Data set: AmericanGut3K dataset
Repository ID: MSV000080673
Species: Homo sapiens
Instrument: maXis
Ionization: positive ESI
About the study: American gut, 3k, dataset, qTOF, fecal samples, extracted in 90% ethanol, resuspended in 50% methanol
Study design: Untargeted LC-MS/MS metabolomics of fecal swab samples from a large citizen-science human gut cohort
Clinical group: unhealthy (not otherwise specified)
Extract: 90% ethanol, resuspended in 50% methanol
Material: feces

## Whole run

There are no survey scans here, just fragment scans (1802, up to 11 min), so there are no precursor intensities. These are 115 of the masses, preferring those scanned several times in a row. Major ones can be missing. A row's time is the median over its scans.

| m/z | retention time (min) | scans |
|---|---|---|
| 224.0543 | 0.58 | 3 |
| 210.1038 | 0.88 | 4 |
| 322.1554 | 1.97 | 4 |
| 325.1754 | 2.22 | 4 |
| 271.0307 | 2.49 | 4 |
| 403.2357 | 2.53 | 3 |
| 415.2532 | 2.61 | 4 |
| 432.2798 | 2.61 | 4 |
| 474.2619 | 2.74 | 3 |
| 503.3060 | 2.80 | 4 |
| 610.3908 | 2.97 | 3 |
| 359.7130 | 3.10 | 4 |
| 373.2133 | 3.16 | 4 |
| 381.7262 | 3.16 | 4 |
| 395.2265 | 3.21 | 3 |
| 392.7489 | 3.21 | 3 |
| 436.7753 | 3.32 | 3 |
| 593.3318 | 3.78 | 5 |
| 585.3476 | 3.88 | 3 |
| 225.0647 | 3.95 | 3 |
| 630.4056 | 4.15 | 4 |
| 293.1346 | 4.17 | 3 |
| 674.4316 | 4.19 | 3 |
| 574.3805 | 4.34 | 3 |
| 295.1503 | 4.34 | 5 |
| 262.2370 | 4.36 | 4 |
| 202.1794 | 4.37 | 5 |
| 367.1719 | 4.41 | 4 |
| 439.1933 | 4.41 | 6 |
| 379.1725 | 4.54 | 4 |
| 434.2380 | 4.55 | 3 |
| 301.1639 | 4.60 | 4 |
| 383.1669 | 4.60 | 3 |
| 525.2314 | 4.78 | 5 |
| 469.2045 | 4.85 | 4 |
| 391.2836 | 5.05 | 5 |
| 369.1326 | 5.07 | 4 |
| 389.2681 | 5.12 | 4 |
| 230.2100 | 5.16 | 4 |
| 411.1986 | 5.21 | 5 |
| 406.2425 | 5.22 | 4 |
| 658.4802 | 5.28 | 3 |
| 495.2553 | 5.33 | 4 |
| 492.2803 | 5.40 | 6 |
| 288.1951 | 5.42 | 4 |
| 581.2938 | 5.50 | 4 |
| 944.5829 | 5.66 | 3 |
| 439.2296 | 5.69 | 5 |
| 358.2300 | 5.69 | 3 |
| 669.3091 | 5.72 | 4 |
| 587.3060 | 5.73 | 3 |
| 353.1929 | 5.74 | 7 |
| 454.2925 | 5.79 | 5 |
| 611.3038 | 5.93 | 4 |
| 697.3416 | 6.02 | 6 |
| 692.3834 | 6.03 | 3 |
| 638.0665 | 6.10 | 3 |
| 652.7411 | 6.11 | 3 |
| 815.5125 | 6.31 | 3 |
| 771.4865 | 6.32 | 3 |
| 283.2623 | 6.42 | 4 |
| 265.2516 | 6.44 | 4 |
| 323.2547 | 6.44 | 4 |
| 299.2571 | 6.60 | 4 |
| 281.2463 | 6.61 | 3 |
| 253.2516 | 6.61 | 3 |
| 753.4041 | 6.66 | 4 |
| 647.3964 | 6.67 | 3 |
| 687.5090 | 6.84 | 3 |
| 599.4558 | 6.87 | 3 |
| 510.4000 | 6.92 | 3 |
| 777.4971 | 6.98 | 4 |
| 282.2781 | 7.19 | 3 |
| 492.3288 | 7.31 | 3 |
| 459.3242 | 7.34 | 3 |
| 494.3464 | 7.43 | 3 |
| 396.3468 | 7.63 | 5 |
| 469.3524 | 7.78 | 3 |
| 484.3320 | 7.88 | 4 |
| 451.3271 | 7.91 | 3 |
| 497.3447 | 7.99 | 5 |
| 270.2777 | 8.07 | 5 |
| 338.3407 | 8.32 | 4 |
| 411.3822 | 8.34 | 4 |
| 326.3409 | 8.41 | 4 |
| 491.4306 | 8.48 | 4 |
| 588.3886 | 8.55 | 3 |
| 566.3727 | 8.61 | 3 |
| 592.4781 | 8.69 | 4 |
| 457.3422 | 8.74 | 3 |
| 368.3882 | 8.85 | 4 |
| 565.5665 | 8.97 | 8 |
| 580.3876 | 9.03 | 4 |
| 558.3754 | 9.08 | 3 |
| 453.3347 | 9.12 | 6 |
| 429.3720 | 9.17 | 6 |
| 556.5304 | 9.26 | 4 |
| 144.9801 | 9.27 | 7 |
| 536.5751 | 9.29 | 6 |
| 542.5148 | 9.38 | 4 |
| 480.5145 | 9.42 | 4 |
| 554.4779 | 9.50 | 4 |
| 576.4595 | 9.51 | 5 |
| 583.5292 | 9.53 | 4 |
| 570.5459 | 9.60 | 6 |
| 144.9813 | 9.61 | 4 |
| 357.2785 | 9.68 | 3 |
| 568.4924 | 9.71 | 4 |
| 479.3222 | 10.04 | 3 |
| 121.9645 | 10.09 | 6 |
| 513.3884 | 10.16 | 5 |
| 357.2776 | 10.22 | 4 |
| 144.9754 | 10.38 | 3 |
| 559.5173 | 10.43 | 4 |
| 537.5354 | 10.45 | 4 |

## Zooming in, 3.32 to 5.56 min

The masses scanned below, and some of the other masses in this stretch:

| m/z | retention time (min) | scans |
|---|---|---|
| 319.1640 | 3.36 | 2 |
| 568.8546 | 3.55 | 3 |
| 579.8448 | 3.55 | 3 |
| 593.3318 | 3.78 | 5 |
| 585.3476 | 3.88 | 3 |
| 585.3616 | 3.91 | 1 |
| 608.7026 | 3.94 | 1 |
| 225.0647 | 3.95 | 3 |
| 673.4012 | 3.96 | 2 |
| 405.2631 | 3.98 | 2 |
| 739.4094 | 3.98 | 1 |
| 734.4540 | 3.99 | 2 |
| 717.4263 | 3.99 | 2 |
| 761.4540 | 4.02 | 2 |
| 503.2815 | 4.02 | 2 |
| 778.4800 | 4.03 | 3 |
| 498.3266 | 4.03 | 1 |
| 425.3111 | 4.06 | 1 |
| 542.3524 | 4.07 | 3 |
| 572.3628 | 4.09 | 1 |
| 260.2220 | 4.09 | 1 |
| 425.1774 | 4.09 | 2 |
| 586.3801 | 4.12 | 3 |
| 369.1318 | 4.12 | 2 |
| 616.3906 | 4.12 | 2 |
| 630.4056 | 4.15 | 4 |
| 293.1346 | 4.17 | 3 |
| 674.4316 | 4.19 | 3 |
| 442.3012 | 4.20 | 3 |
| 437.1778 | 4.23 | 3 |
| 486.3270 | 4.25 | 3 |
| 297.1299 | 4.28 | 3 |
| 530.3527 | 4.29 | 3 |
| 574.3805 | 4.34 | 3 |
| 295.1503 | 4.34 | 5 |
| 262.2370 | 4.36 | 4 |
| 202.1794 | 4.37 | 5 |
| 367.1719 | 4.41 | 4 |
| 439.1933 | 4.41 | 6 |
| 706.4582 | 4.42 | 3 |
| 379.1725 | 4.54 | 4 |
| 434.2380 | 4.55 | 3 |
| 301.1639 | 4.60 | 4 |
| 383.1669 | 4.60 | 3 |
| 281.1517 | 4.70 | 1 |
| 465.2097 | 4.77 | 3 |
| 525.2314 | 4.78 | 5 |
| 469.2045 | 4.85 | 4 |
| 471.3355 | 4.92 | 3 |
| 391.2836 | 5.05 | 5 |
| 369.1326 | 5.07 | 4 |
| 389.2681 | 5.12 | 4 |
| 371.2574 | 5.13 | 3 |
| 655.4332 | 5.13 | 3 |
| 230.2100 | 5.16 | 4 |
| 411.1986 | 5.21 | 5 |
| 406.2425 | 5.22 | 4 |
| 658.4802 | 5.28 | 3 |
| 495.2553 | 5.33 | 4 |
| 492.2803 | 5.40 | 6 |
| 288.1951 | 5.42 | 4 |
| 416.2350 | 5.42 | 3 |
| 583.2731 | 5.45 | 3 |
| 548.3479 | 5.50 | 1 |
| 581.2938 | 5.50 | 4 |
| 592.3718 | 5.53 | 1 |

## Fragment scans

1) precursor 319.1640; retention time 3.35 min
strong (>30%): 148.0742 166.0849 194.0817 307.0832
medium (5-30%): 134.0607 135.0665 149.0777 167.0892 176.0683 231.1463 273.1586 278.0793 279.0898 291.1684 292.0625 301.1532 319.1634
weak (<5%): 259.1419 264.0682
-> Best ion formula, uncertain: C17H23N2O4+.

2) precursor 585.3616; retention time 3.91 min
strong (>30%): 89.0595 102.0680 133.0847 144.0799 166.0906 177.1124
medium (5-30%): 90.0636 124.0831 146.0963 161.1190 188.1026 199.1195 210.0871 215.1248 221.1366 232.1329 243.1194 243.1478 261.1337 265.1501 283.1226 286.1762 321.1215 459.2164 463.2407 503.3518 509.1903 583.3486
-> By mass alone: 146.0963 C10H12N+, 144.0799 C10H10N+, 89.0595 C4H9O2+.

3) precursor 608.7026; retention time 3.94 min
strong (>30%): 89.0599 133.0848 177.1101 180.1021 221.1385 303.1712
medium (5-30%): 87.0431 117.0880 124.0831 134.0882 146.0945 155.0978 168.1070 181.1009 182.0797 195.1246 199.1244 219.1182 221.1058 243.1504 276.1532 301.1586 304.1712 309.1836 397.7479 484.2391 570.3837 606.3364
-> By mass alone: 89.0599 C4H9O2+, 87.0431 C4H7O2+.

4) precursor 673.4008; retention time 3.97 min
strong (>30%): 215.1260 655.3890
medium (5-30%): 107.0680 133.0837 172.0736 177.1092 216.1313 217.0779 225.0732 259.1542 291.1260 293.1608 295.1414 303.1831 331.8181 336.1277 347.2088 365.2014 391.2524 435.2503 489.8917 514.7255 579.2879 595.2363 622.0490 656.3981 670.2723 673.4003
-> Best ion formula, uncertain: C31H61O15+. A better scan would help confirm this.
Annotated peaks: m/z 215.1260 C11H19O4+; m/z 225.0732 C11H13O5+; m/z 259.1542 C13H23O5+; m/z 655.3890 C31H59O14+ (loss of H2O); m/z 673.4003 C31H61O15+ (precursor)

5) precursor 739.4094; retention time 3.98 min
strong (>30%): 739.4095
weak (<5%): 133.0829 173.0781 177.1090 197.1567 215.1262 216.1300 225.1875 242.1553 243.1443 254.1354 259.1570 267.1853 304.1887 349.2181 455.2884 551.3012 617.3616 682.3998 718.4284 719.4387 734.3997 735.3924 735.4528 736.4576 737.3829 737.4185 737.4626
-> The ion is C33H64NaO16+. This ion alone may not settle the call.

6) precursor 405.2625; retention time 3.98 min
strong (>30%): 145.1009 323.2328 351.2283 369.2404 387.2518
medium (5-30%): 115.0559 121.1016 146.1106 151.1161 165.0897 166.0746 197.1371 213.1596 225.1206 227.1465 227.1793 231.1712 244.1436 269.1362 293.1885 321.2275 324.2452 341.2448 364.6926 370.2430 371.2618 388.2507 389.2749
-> Likely formula C24H36O5 ([M+H]+, ion C24H37O5+). Class: Steroids and steroid derivatives.
Possible structures for C24H36O5 [M+H]+ (probability): 2beta,3beta-Dihydroxy-6-oxo-5alpha-chol-7-en-24-oic acid, CC(CCC(=O)O)C1CCC2C3=CC(=O)C4CC(O)C(O)CC4(C)C3CCC21C 9%; 3alpha-Hydroxy-1,7-dioxo-5beta-cholan-24-oic Acid, CC(CCC(=O)O)C1CCC2C3C(=O)CC4CC(O)CC(=O)C4(C)C3CCC12C 5%; 3alpha,11-Dihydroxy-12-oxo-5beta-chol-9(11)-en-24-oic Acid, CC(CCC(=O)O)C1CCC2C3CCC4CC(O)CCC4(C)C3=C(O)C(=O)C12C 3%; none of these 83%
Annotated peaks: m/z 145.1009 C11H13+; m/z 165.0897 C10H13O2+; m/z 227.1793 C17H23+; m/z 244.1436 C16H20O2+•; m/z 269.1362 C14H21O5+; m/z 293.1885 C21H25O+; m/z 323.2328 C23H31O+; m/z 341.2448 C23H33O2+ (loss of CH2O2 + H2O); m/z 351.2283 C24H31O2+ (loss of 3 H2O); m/z 369.2404 C24H33O3+ (loss of 2 H2O); m/z 387.2518 C24H35O4+ (loss of H2O)

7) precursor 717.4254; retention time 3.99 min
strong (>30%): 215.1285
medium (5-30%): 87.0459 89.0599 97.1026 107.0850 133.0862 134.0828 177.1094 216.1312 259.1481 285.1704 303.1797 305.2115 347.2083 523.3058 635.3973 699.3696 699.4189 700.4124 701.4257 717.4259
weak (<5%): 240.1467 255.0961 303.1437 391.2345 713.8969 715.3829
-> The ion is C33H65O16+. A better scan would help confirm this.

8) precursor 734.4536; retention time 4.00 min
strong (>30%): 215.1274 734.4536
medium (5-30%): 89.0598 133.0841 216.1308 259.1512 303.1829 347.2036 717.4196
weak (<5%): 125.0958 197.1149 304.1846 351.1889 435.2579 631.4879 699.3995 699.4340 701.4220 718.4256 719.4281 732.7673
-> Likely formula C33H64O16 ([M+NH4]+, ion C33H68NO16+).
Possible structures for C33H64O16 [M+NH4]+ (probability): O=C(O)CCCCCCCC(=O)OCCOCCOCCOCCOCCOCCOCCOCCOCCOCCOCCOCCO (in silico) 19%; none of these 81%
Annotated peaks: m/z 89.0598 C4H9O2+; m/z 125.0958 C8H13O+; m/z 133.0841 C6H13O3+; m/z 197.1149 C11H17O3+; m/z 215.1274 C11H19O4+; m/z 259.1512 C13H23O5+; m/z 303.1829 C18H25NO3+•; m/z 347.2036 C17H31O7+; m/z 717.4196 C33H65O16+ (loss of NH3); m/z 734.4536 C33H68NO16+ (precursor)

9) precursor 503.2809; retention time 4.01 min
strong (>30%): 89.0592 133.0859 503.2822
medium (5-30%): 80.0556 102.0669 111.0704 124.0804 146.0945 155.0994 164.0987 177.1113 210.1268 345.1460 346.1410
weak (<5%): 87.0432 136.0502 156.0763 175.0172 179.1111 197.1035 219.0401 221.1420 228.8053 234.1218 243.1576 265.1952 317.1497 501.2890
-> Best ion formula, uncertain: C23H44NaO10+. This ion alone may not settle the call.
Annotated peaks: m/z 87.0432 C4H7O2+; m/z 89.0592 C4H9O2+; m/z 133.0859 C6H13O3+; m/z 243.1576 C13H23O4+; m/z 265.1952 C20H25+; m/z 503.2822 C23H44NaO10+ (precursor)

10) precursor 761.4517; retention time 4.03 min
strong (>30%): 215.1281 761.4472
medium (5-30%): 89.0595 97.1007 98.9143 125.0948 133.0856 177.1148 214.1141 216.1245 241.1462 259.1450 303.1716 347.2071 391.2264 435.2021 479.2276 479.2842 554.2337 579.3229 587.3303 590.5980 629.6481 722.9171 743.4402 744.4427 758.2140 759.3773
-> The ion is C35H69O17+. A better scan would help confirm this.

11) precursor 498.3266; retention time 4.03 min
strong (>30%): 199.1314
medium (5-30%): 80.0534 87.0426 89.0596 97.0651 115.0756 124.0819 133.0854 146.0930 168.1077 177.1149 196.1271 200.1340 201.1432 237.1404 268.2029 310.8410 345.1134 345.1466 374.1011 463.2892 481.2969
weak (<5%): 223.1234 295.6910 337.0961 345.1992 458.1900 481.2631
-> Best ion formula, uncertain: C23H48NO10+. A better scan would help confirm this.
Annotated peaks: m/z 87.0426 C4H7O2+; m/z 89.0596 C4H9O2+; m/z 97.0651 C6H9O+; m/z 115.0756 C6H11O2+; m/z 133.0854 C6H13O3+; m/z 199.1314 C11H19O3+; m/z 268.2029 C19H26N+; m/z 463.2892 C23H43O9+ (loss of H2O + NH3); m/z 481.2969 C23H45O10+ (loss of NH3)

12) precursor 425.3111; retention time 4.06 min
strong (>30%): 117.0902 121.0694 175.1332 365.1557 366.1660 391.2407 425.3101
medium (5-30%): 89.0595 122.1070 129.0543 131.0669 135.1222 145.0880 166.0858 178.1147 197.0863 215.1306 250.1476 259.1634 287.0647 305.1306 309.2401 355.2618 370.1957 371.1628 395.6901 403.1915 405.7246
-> Best ion formula, uncertain: C21H45O8+.

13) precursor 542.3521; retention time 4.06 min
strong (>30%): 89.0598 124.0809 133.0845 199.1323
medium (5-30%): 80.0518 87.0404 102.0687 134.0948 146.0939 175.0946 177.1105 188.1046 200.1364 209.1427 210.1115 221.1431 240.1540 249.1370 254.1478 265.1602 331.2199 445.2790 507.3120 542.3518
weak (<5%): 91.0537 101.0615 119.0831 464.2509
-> Best ion formula, uncertain: C25H52NO11+. A better scan would help confirm this.
Annotated peaks: m/z 89.0598 C4H9O2+; m/z 91.0537 C7H7+; m/z 133.0845 C6H13O3+; m/z 175.0946 C8H15O4+; m/z 188.1046 C12H14NO+; m/z 199.1323 C11H19O3+; m/z 210.1115 C11H16NO3+; m/z 445.2790 C23H41O8+; m/z 507.3120 C25H47O10+ (loss of H2O + NH3); m/z 542.3518 C25H52NO11+ (precursor)

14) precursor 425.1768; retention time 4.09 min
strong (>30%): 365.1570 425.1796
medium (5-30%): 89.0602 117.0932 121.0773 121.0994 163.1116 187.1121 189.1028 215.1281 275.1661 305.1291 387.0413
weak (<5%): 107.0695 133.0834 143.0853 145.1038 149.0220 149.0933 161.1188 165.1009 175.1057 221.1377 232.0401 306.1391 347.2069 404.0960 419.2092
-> Precursor loses C2H4O2 to 365.1570. By mass alone: 163.1116 C11H15O+, 143.0853 C11H11+, 107.0695 C4H11O3+, 89.0602 C4H9O2+.

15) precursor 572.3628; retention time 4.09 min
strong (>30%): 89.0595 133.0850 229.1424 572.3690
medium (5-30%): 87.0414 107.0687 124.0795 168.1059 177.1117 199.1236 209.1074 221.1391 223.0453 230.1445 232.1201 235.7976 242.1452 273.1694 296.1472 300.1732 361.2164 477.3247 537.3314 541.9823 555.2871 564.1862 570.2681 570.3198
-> By mass alone: 107.0687 C4H11O3+, 89.0595 C4H9O2+.

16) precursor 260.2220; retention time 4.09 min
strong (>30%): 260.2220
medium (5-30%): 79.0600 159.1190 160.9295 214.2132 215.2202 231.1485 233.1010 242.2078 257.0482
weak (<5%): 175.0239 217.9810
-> Best ion formula, uncertain: C14H30NO3+.

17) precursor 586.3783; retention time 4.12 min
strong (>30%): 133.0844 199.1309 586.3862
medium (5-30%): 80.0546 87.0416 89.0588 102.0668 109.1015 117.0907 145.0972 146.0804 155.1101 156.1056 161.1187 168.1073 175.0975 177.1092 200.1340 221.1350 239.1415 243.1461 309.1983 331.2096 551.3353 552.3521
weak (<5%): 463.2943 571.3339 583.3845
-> By mass alone: 146.0804 C6H12NO3+, 109.1015 C8H13+, 89.0588 C4H9O2+.

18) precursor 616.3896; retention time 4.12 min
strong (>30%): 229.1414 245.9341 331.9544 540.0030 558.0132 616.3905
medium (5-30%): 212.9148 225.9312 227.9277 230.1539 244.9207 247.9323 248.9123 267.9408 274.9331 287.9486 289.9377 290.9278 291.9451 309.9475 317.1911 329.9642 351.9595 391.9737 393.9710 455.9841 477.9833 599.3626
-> Likely formula C28H54O13 ([M+NH4]+, ion C28H58NO13+). Some main peaks are unassigned, so the spectrum may be mixed.

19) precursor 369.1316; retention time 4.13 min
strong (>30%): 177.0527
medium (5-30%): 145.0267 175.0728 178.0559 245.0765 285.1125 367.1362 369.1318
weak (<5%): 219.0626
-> Likely formula C21H20O6 ([M+H]+, ion C21H21O6+). A better scan would help confirm this.
Annotated peaks: m/z 145.0267 C9H5O2+; m/z 177.0527 C10H9O3+; m/z 219.0626 C12H11O4+; m/z 369.1318 C21H21O6+ (precursor)

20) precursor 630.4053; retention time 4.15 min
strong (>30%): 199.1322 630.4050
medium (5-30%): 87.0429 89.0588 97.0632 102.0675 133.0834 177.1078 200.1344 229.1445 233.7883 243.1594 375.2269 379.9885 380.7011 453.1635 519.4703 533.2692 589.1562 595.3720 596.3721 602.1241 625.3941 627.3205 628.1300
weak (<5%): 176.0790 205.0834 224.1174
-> Likely formula C29H56O13 ([M+NH4]+, ion C29H60NO13+). A better scan would help confirm this.
Annotated peaks: m/z 87.0429 C4H7O2+; m/z 89.0588 C4H9O2+; m/z 97.0632 C6H9O+; m/z 199.1322 C11H19O3+; m/z 205.0834 C12H13O3+; m/z 630.4050 C29H60NO13+ (precursor)

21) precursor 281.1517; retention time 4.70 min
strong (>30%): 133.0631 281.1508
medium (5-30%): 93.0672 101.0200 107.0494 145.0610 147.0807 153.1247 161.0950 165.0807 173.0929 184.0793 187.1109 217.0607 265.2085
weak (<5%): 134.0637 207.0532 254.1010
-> Best ion formula, uncertain: C19H21O2+. This ion alone may not settle the call.
Annotated peaks: m/z 107.0494 C7H7O+; m/z 133.0631 C9H9O+; m/z 147.0807 C10H11O+; m/z 161.0950 C11H13O+; m/z 187.1109 C13H15O+ (loss of C6H6O); m/z 281.1508 C19H21O2+ (precursor)

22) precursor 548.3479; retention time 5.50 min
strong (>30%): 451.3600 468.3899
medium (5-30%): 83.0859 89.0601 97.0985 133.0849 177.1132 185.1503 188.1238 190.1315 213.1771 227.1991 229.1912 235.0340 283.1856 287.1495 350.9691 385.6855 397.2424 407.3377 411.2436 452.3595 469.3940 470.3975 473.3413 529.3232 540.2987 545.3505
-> Precursor loses SO3 to 468.3899. By mass alone: 89.0601 C4H9O2+, 83.0859 C6H11+.

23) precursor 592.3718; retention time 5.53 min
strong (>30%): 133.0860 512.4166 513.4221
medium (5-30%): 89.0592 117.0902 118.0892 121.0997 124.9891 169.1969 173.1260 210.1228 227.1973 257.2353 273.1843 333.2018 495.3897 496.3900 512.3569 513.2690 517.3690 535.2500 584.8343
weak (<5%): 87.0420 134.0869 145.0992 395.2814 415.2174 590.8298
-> Precursor loses SO3 to 512.4166. By mass alone: 89.0592 C4H9O2+.

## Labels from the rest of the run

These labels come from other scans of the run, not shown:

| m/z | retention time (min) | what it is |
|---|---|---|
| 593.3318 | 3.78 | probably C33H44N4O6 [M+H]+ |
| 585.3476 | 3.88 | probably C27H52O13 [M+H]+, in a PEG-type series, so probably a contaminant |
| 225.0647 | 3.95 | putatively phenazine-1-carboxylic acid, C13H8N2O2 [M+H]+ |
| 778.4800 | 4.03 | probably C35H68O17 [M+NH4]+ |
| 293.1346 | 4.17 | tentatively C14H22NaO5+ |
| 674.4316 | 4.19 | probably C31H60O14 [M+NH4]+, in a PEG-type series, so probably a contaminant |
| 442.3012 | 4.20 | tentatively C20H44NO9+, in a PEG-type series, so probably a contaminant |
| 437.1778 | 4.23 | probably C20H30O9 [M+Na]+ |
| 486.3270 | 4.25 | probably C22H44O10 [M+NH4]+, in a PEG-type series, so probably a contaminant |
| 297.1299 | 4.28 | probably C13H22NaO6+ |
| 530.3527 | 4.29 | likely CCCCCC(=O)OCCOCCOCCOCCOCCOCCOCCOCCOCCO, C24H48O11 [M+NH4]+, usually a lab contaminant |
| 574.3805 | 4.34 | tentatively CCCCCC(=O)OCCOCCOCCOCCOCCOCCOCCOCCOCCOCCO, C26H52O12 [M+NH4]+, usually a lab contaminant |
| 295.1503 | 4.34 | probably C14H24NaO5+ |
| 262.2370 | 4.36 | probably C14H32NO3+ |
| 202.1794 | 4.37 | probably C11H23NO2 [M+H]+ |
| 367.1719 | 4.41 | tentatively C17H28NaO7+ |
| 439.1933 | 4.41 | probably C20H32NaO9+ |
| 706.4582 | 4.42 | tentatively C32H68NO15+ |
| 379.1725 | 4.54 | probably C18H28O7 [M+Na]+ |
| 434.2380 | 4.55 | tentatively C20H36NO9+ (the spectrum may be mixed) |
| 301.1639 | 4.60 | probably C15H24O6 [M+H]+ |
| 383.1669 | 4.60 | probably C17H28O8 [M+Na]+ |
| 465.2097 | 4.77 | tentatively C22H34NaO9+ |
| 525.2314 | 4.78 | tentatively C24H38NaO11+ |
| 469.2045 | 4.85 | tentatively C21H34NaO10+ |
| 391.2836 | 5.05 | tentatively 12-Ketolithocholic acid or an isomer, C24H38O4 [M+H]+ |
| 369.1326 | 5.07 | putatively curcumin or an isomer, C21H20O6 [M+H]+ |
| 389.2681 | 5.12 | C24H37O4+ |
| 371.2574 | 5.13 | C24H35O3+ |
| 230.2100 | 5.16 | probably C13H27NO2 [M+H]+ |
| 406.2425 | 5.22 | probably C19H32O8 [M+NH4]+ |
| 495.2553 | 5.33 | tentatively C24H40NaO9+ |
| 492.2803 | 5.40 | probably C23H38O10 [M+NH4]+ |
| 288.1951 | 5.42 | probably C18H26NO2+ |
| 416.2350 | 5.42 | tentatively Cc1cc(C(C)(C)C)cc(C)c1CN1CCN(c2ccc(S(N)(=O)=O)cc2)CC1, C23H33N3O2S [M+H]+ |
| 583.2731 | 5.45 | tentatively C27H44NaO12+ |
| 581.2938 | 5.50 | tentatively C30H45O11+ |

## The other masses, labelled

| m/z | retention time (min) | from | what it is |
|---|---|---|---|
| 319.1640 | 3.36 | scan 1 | tentatively C17H23N2O4+ |
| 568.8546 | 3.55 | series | probably a PEG-type polymer or detergent, in a series 44.026 Da apart in neutral mass |
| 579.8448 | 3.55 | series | probably a PEG-type polymer or detergent, in a series 44.026 Da apart in neutral mass |
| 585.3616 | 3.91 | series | probably a PEG-type polymer or detergent, in a series 44.026 Da apart in neutral mass |
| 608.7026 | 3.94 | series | probably a PEG-type polymer or detergent, in a series 44.026 Da apart in neutral mass |
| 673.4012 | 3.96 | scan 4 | tentatively C31H61O15+, in a PEG-type series, so probably a contaminant |
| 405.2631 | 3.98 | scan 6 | probably C24H36O5 [M+H]+ |
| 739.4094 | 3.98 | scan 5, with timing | probably [M+Na]+ of the molecule that gives 734.4540 (C33H64O16) |
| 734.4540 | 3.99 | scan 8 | probably C33H64O16 [M+NH4]+ |
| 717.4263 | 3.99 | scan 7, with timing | probably [M+H]+ of the molecule that gives 734.4540 (C33H64O16) |
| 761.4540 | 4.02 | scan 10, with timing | probably [M+H]+ of the molecule that gives 778.4800 (C35H68O17) |
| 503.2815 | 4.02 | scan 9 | tentatively C23H44NaO10+ |
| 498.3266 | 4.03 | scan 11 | tentatively C23H48NO10+, in a PEG-type series, so probably a contaminant |
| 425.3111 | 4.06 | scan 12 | tentatively C21H45O8+ |
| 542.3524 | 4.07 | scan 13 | tentatively C25H52NO11+, in a PEG-type series, so probably a contaminant |
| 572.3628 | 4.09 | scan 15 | unassigned |
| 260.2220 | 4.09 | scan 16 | tentatively C14H30NO3+ |
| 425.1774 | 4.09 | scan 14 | unassigned |
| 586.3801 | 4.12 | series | probably a PEG-type polymer or detergent, in a series 44.026 Da apart in neutral mass |
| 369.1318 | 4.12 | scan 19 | probably C21H20O6 [M+H]+ |
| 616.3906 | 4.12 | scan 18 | probably C28H54O13 [M+NH4]+ (the spectrum may be mixed) |
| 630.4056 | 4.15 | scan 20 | probably C29H56O13 [M+NH4]+, in a PEG-type series, so probably a contaminant |
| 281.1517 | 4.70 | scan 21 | tentatively C19H21O2+ |
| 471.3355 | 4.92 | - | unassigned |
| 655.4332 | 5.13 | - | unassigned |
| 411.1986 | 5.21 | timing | probably [M+Na]+ of the molecule that gives 406.2425 (C19H32O8) |
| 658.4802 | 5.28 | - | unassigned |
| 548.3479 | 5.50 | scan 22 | unassigned |
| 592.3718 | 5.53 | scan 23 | unassigned |

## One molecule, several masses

- At 3.99 min, 3 masses probably come from one molecule, C33H64O16: 734.4540 [M+NH4]+, 717.4263 [M+H]+ and 739.4094 [M+Na]+.
- At 4.03 min, 2 masses probably come from one molecule, C35H68O17: 778.4800 [M+NH4]+ and 761.4540 [M+H]+.
- At 5.22 min, 2 masses probably come from one molecule, C19H32O8: 406.2425 [M+NH4]+ and 411.1986 [M+Na]+.